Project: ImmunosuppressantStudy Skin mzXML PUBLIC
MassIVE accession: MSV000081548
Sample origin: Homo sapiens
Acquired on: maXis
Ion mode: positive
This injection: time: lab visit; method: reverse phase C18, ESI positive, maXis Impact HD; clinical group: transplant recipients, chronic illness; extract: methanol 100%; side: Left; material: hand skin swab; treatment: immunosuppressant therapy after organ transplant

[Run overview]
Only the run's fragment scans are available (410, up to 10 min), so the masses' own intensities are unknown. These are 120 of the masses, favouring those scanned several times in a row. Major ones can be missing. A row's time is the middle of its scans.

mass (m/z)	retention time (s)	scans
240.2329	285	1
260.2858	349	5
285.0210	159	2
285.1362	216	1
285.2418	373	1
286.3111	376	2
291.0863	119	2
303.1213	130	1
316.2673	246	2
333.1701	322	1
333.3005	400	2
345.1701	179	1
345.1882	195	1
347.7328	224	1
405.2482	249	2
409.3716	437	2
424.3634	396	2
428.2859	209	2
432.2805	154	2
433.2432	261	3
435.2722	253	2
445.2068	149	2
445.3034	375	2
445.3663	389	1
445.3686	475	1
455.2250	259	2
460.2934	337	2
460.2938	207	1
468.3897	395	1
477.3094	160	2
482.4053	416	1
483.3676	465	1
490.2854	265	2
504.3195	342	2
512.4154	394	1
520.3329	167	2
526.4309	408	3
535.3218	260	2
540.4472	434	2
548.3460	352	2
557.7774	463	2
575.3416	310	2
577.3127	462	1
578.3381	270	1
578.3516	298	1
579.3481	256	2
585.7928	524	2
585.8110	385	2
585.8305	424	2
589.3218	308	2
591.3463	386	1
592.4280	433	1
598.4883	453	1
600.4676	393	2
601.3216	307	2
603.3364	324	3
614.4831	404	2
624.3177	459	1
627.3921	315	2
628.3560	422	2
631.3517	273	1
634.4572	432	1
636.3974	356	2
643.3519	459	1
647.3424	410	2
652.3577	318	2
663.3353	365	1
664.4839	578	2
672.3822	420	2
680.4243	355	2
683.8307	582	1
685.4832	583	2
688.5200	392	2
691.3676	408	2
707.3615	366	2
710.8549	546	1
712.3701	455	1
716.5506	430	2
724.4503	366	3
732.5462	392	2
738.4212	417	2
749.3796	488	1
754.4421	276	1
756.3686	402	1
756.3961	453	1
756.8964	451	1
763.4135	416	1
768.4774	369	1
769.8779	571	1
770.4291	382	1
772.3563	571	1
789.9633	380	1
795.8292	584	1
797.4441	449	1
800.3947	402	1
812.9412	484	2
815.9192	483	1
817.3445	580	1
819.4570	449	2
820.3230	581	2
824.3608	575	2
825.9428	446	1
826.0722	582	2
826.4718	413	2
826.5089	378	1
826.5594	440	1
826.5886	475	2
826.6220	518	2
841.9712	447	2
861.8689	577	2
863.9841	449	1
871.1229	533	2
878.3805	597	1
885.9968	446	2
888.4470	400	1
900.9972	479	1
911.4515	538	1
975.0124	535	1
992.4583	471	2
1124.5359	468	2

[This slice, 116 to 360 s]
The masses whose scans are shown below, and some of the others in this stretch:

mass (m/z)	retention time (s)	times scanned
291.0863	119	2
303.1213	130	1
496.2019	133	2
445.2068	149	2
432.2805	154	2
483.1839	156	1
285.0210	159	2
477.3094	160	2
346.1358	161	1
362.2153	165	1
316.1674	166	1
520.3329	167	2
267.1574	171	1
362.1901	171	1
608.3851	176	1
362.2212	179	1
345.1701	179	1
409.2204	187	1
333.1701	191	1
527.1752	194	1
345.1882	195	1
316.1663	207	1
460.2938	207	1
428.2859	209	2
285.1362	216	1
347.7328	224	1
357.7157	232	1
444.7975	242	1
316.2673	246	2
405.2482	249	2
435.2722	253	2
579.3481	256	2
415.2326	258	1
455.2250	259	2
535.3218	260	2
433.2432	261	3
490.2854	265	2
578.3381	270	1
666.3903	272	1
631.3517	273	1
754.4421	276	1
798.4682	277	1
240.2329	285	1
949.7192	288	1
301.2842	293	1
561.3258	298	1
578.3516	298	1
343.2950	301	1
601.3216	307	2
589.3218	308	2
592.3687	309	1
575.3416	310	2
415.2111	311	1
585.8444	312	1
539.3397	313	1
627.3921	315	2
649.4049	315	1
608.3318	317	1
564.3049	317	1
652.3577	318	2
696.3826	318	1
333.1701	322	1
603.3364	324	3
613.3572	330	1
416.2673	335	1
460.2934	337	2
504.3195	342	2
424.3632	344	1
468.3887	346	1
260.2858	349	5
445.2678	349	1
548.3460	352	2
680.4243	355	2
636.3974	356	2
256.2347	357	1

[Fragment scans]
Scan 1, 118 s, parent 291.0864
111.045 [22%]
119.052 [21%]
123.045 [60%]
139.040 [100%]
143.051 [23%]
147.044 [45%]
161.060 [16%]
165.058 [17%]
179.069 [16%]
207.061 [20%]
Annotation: [M+H]+ of C15H14O6; best candidate, uncertain: epicatechin, Oc1cc(O)c2c(c1)OC(c1ccc(O)c(O)c1)C(O)C2. Estimated probability 0.56. Likely class: Flavonoids.
Peak assignments:
m/z 161.060 C10H9O2+
m/z 139.040 C7H7O3+
m/z 123.045 C7H7O2+
Chance of each structure for C15H14O6 [M+H]+:
epicatechin, Oc1cc(O)c2c(c1)OC(c1ccc(O)c(O)c1)C(O)C2 (56%)
3`,4,4`,5,7-Pentahydroxyflavan, Oc1cc(O)c2c(c1)OC(c1ccc(O)c(O)c1)CC2O (6%)
not listed (38%)

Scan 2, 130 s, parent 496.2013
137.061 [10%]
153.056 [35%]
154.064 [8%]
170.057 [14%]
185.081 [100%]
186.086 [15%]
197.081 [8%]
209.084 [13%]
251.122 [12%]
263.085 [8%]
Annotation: C20H34NO13+; most likely C20H30O13 as [M+NH4]+. No structure assigned. Estimated probability 0.97.
Peak assignments:
m/z 209.084 C14H11NO+•
m/z 197.081 C10H13O4+
m/z 185.081 C9H13O4+
m/z 170.057 C8H10O4+•
Chance of each structure for C20H30O13 [M+NH4]+:
COc1cc(OC2OC(COC3OC(CO)C(O)C3O)C(O)C(O)C2O)cc(OC)c1OC (6%)
COc1cc(OC2OC(COC3OCC(O)C(O)C3O)C(O)C(O)C2O)cc(OC)c1OC (4%)
not listed (90%)

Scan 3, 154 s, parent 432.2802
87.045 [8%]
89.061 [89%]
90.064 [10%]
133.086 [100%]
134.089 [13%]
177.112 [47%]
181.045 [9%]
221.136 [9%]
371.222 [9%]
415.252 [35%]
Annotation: Composition C18H42NO10+; not identified further. This scan alone may not settle the call. Estimated probability 0.95.
Peak assignments:
m/z 415.252 C18H39O10+ loss of NH3
m/z 87.045 C4H7O2+

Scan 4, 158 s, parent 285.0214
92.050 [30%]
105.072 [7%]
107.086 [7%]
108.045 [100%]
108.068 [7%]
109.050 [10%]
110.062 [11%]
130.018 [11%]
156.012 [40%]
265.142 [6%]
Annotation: Likely Sulfachloropyridazine, Nc1ccc(S(=O)(=O)Nc2ccc(Cl)nn2)cc1 (C10H9ClN4O2S, [M+H]+). Estimated probability 0.84.
Peak assignments:
m/z 156.012 C6H6NO2S+ from *S(=O)(=O)c1ccc(N)cc1
m/z 108.045 C6H6NO+
m/z 92.050 C6H6N+ from *c1ccc(N)cc1
Chance of each structure for C10H9ClN4O2S [M+H]+:
Sulfachloropyridazine, Nc1ccc(S(=O)(=O)Nc2ccc(Cl)nn2)cc1 (84%)
Sulfaclozine, Nc1ccc(S(=O)(=O)Nc2cncc(Cl)n2)cc1 (5%)
not listed (11%)

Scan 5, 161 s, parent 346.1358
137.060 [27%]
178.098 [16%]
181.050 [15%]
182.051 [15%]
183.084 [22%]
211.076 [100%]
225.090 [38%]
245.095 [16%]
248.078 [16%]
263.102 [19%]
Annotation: C19H21O6+; most likely C19H20O6 as [M+H]+. No structure assigned. What was isolated is the M+1 isotope of that ion. Estimated probability 0.76.

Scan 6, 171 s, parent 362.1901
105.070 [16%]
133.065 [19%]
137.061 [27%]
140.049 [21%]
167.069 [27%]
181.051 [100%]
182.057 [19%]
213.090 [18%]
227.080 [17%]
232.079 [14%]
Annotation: Low-mass fragments fit 105.070 C8H9+.

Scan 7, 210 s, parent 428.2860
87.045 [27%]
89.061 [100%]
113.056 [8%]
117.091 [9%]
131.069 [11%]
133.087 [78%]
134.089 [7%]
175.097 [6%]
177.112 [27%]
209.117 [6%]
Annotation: Composition C19H42NO9+; not identified further. This scan alone may not settle the call.

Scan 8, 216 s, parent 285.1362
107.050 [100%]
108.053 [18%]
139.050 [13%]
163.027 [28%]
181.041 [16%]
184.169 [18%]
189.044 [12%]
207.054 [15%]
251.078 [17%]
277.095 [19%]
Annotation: Low-mass fragments fit 139.050 C6H7N2O2+. Formula candidates: C14H22ClN2O2+ 0.18.

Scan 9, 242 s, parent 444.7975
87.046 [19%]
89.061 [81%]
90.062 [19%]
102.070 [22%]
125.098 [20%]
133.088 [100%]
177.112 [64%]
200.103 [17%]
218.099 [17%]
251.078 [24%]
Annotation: No confident match or formula.

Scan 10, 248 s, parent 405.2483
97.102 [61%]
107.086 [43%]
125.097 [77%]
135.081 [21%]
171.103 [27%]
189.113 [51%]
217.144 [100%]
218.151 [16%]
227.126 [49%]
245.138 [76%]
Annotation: Best ion formula, uncertain: C20H37O8+. This scan alone may not settle the call. Estimated probability 0.79.
Peak assignments:
m/z 245.138 C12H21O5+
m/z 217.144 C11H21O4+
m/z 189.113 C9H17O4+
m/z 135.081 C9H11O+
m/z 107.086 C8H11+

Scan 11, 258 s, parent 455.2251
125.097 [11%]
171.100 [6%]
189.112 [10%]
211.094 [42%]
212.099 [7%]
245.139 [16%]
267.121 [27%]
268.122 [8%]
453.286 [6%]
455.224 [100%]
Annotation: Best ion formula, uncertain: C21H36NaO9+. This scan alone may not settle the call. Estimated probability 0.80.
Peak assignments:
m/z 455.224 C21H36NaO9+ precursor
m/z 267.121 C12H20NaO5+
m/z 245.139 C12H21O5+
m/z 211.094 C9H16NaO4+
m/z 189.112 C9H17O4+
m/z 171.100 C7H16NaO3+
m/z 125.097 C8H13O+

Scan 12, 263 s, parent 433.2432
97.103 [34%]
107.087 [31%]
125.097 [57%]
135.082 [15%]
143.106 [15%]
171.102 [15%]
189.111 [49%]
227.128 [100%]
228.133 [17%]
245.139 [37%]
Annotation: Best ion formula, uncertain: C21H37O9+.
Peak assignments:
m/z 245.139 C12H21O5+
m/z 227.128 C12H19O4+
m/z 189.111 C9H17O4+
m/z 171.102 C9H15O3+
m/z 143.106 C8H15O2+
m/z 125.097 C8H13O+

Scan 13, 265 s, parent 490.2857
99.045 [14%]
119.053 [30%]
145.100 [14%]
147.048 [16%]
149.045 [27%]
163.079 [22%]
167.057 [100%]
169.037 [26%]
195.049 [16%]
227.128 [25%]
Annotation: Best ion formula, uncertain: C20H44NO12+. This spectrum alone may not be enough to confirm it.

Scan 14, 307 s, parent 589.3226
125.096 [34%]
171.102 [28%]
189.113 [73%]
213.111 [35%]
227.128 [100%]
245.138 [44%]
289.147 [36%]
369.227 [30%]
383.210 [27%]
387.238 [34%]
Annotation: Best ion formula, uncertain: C29H49O12+.
Peak assignments:
m/z 387.238 C20H35O7+
m/z 369.227 C20H33O6+
m/z 245.138 C12H21O5+
m/z 227.128 C12H19O4+
m/z 213.111 C11H17O4+
m/z 189.113 C9H17O4+
m/z 171.102 C9H15O3+
m/z 125.096 C8H13O+

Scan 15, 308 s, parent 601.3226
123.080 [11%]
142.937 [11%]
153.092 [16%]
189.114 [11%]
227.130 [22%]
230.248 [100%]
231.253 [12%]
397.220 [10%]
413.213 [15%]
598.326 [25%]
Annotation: Best ion formula, uncertain: C30H49O12+. This scan alone may not settle the call. Some main peaks are unassigned, so the spectrum may be mixed.

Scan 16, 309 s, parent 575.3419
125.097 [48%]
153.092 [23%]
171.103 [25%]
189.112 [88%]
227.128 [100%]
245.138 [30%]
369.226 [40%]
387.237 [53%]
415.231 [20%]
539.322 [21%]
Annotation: Best ion formula, uncertain: C29H51O11+.
Peak assignments:
m/z 539.322 C29H47O9+ loss of 2 H2O
m/z 415.231 C21H35O8+
m/z 387.237 C20H35O7+
m/z 369.226 C20H33O6+
m/z 245.138 C12H21O5+
m/z 227.128 C12H19O4+
m/z 189.112 C9H17O4+
m/z 153.092 C9H13O2+

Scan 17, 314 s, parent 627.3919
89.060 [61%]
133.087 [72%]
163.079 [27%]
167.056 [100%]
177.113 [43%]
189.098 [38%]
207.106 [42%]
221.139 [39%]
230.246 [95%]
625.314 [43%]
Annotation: Low-mass fragments fit 89.060 C4H9O2+. Often a marker: 89.060 (polyethylene glycol unit); isomers are possible.

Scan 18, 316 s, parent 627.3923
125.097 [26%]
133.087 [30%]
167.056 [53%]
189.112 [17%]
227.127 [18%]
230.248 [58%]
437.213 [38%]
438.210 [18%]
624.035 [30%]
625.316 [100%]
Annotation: Low-mass fragments fit 125.097 C8H13O+.

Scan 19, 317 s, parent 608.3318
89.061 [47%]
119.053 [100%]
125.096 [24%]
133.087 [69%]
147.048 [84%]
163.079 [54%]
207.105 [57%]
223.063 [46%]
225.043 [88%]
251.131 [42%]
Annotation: Best ion formula, uncertain: C29H46N5O9+. This spectrum alone may not be enough to confirm it. Estimated probability 0.68.
Peak assignments:
m/z 225.043 C13H7NO3+•
m/z 223.063 C14H9NO2+•
m/z 125.096 C8H13O+

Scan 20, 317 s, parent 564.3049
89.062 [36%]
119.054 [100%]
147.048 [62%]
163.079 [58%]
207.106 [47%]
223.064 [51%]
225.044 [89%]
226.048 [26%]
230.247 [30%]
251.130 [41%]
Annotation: Not annotated.

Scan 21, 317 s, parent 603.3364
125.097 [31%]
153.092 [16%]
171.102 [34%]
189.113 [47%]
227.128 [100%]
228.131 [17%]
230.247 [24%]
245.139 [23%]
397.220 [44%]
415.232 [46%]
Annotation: Best ion formula, uncertain: C30H51O12+.
Peak assignments:
m/z 415.232 C21H35O8+
m/z 397.220 C21H33O7+
m/z 245.139 C12H21O5+
m/z 227.128 C12H19O4+
m/z 189.113 C9H17O4+
m/z 171.102 C9H15O3+
m/z 153.092 C9H13O2+

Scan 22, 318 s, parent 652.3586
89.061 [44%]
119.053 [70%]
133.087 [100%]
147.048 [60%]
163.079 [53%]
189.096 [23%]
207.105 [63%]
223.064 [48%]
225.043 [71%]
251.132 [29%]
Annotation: Unknown.

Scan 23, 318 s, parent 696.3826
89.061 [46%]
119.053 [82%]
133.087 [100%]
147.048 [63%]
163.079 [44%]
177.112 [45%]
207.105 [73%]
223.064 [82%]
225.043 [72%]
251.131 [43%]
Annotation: Not annotated.

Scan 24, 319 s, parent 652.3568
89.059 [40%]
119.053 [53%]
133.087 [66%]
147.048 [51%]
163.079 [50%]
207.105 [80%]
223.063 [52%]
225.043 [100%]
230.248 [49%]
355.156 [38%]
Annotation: Best ion formula, uncertain: C30H54NO14+. This spectrum alone may not be enough to confirm it.

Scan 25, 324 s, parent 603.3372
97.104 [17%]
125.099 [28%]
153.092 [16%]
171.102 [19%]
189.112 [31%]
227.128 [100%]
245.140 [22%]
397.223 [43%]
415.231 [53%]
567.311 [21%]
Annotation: Best ion formula, uncertain: C30H51O12+. Estimated probability 0.80.
Peak assignments:
m/z 415.231 C21H35O8+
m/z 397.223 C21H33O7+
m/z 245.140 C12H21O5+
m/z 227.128 C12H19O4+
m/z 189.112 C9H17O4+
m/z 171.102 C9H15O3+
m/z 153.092 C9H13O2+

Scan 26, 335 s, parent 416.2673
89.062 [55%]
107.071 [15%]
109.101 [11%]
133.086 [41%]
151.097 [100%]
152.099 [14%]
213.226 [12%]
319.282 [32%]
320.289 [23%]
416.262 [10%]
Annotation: Low-mass fragments fit 109.101 C8H13+, 107.071 C4H11O3+.

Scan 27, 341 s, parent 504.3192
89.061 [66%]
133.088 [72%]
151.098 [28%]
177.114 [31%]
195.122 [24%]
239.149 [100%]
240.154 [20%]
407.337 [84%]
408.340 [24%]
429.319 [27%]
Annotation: Low-mass fragments fit 89.061 C4H9O2+. Often a marker: 89.061 (polyethylene glycol unit); isomers are possible.

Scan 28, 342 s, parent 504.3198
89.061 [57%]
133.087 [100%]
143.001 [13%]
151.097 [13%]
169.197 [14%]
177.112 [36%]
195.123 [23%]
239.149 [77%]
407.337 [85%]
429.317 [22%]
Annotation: Unknown.

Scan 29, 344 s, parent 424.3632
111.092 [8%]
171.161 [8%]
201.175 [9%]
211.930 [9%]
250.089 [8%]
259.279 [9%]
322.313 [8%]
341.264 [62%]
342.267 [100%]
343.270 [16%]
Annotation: Low-mass fragments fit 111.092 C6H11N2+.

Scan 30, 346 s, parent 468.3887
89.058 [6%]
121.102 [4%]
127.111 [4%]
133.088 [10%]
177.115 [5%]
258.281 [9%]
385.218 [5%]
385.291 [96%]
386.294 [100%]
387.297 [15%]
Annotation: Best ion formula, uncertain: C24H54NO7+. This spectrum alone may not be enough to confirm it. Some main peaks are unassigned, so the spectrum may be mixed.

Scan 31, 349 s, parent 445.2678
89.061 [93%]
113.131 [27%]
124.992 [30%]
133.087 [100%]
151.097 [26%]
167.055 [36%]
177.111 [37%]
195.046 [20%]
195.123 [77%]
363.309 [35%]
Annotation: Low-mass fragments fit 89.061 C4H9O2+. Often a marker: 89.061 (polyethylene glycol unit); isomers are possible.

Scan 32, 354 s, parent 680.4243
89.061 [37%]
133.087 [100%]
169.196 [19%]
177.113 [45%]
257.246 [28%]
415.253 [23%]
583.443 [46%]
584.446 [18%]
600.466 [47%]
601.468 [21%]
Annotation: Best ion formula, uncertain: C30H66NO13S+. This scan alone may not settle the call.

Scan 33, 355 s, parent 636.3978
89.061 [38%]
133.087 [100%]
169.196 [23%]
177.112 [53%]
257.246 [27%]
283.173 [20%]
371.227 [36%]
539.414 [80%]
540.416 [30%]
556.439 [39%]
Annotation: Neutral losses: SO3 to 556.439. Low-mass fragments fit 169.196 C12H25+.

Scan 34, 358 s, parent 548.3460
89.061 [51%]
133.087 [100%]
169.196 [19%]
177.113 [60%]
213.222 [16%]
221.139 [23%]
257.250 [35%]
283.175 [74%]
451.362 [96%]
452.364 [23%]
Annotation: [M+NH4]+ of C24H50O10S; a weak lead is CCCCCCCCCCCCOCCOCCOCCOCCOCCOCCOS(=O)(=O)O or something close to it. Estimated probability 0.66. Likely class: Organic sulfuric acids and derivatives.
Peak assignments:
m/z 451.362 C24H51O7+ loss of H3NO3S
m/z 283.175 C12H27O7+
m/z 213.222 C14H29O+
m/z 169.196 C12H25+

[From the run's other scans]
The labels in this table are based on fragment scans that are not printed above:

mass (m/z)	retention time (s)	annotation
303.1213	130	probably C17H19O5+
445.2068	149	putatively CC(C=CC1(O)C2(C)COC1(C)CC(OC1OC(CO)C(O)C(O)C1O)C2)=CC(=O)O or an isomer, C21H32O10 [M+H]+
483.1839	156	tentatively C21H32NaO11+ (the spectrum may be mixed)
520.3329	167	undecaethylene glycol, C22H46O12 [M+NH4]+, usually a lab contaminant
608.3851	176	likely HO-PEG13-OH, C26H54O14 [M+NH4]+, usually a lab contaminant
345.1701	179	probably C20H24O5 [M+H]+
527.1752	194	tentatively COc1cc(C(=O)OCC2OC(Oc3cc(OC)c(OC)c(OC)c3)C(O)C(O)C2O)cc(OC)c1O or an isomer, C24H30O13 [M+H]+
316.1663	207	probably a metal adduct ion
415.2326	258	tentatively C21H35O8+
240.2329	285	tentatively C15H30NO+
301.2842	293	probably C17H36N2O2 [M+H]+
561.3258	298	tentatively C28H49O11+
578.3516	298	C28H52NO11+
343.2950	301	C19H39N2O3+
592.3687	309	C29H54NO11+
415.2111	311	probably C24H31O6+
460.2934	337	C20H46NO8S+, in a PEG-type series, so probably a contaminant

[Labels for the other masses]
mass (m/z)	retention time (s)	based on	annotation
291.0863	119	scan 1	tentatively epicatechin, C15H14O6 [M+H]+
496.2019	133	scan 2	probably C20H30O13 [M+NH4]+
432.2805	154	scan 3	probably C18H42NO10+
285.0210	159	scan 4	likely Sulfachloropyridazine, C10H9ClN4O2S [M+H]+, often an added standard
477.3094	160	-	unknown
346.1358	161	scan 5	perhaps an isotope peak of C19H21O6+
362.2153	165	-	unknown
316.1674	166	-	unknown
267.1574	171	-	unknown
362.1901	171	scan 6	unknown
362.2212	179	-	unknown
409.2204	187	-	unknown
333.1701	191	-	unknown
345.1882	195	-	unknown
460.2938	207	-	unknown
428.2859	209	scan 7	probably C19H42NO9+
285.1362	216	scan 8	unknown
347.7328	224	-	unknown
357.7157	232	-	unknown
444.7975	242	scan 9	unknown
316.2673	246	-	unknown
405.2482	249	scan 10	tentatively C20H37O8+
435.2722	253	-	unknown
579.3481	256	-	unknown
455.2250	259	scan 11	tentatively C21H36NaO9+
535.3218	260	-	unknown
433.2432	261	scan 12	tentatively C21H37O9+
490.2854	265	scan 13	tentatively C20H44NO12+
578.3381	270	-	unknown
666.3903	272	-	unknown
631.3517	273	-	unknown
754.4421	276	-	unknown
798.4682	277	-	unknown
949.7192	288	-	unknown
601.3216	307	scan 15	tentatively C30H49O12+ (the spectrum may be mixed)
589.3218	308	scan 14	tentatively C29H49O12+
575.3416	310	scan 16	tentatively C29H51O11+
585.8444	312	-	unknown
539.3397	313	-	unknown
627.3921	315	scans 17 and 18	unknown
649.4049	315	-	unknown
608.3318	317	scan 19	tentatively C29H46N5O9+
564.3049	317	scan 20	unknown
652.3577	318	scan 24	tentatively C30H54NO14+
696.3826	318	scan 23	unknown
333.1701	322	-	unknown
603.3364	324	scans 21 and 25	tentatively C30H51O12+
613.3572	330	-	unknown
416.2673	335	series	likely a PEG-type polymer or detergent, one of a series with steps of C2H4O
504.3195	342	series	likely a PEG-type polymer or detergent, one of a series with steps of C2H4O
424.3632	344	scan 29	unknown
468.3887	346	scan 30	tentatively C24H54NO7+ (the spectrum may be mixed)
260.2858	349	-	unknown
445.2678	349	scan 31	unknown
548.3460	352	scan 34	tentatively CCCCCCCCCCCCOCCOCCOCCOCCOCCOCCOS(=O)(=O)O or an isomer, C24H50O10S [M+NH4]+, usually a lab contaminant
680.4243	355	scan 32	tentatively C30H66NO13S+, in a PEG-type series, so probably a contaminant
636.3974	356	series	likely a PEG-type polymer or detergent, one of a series with steps of C2H4O
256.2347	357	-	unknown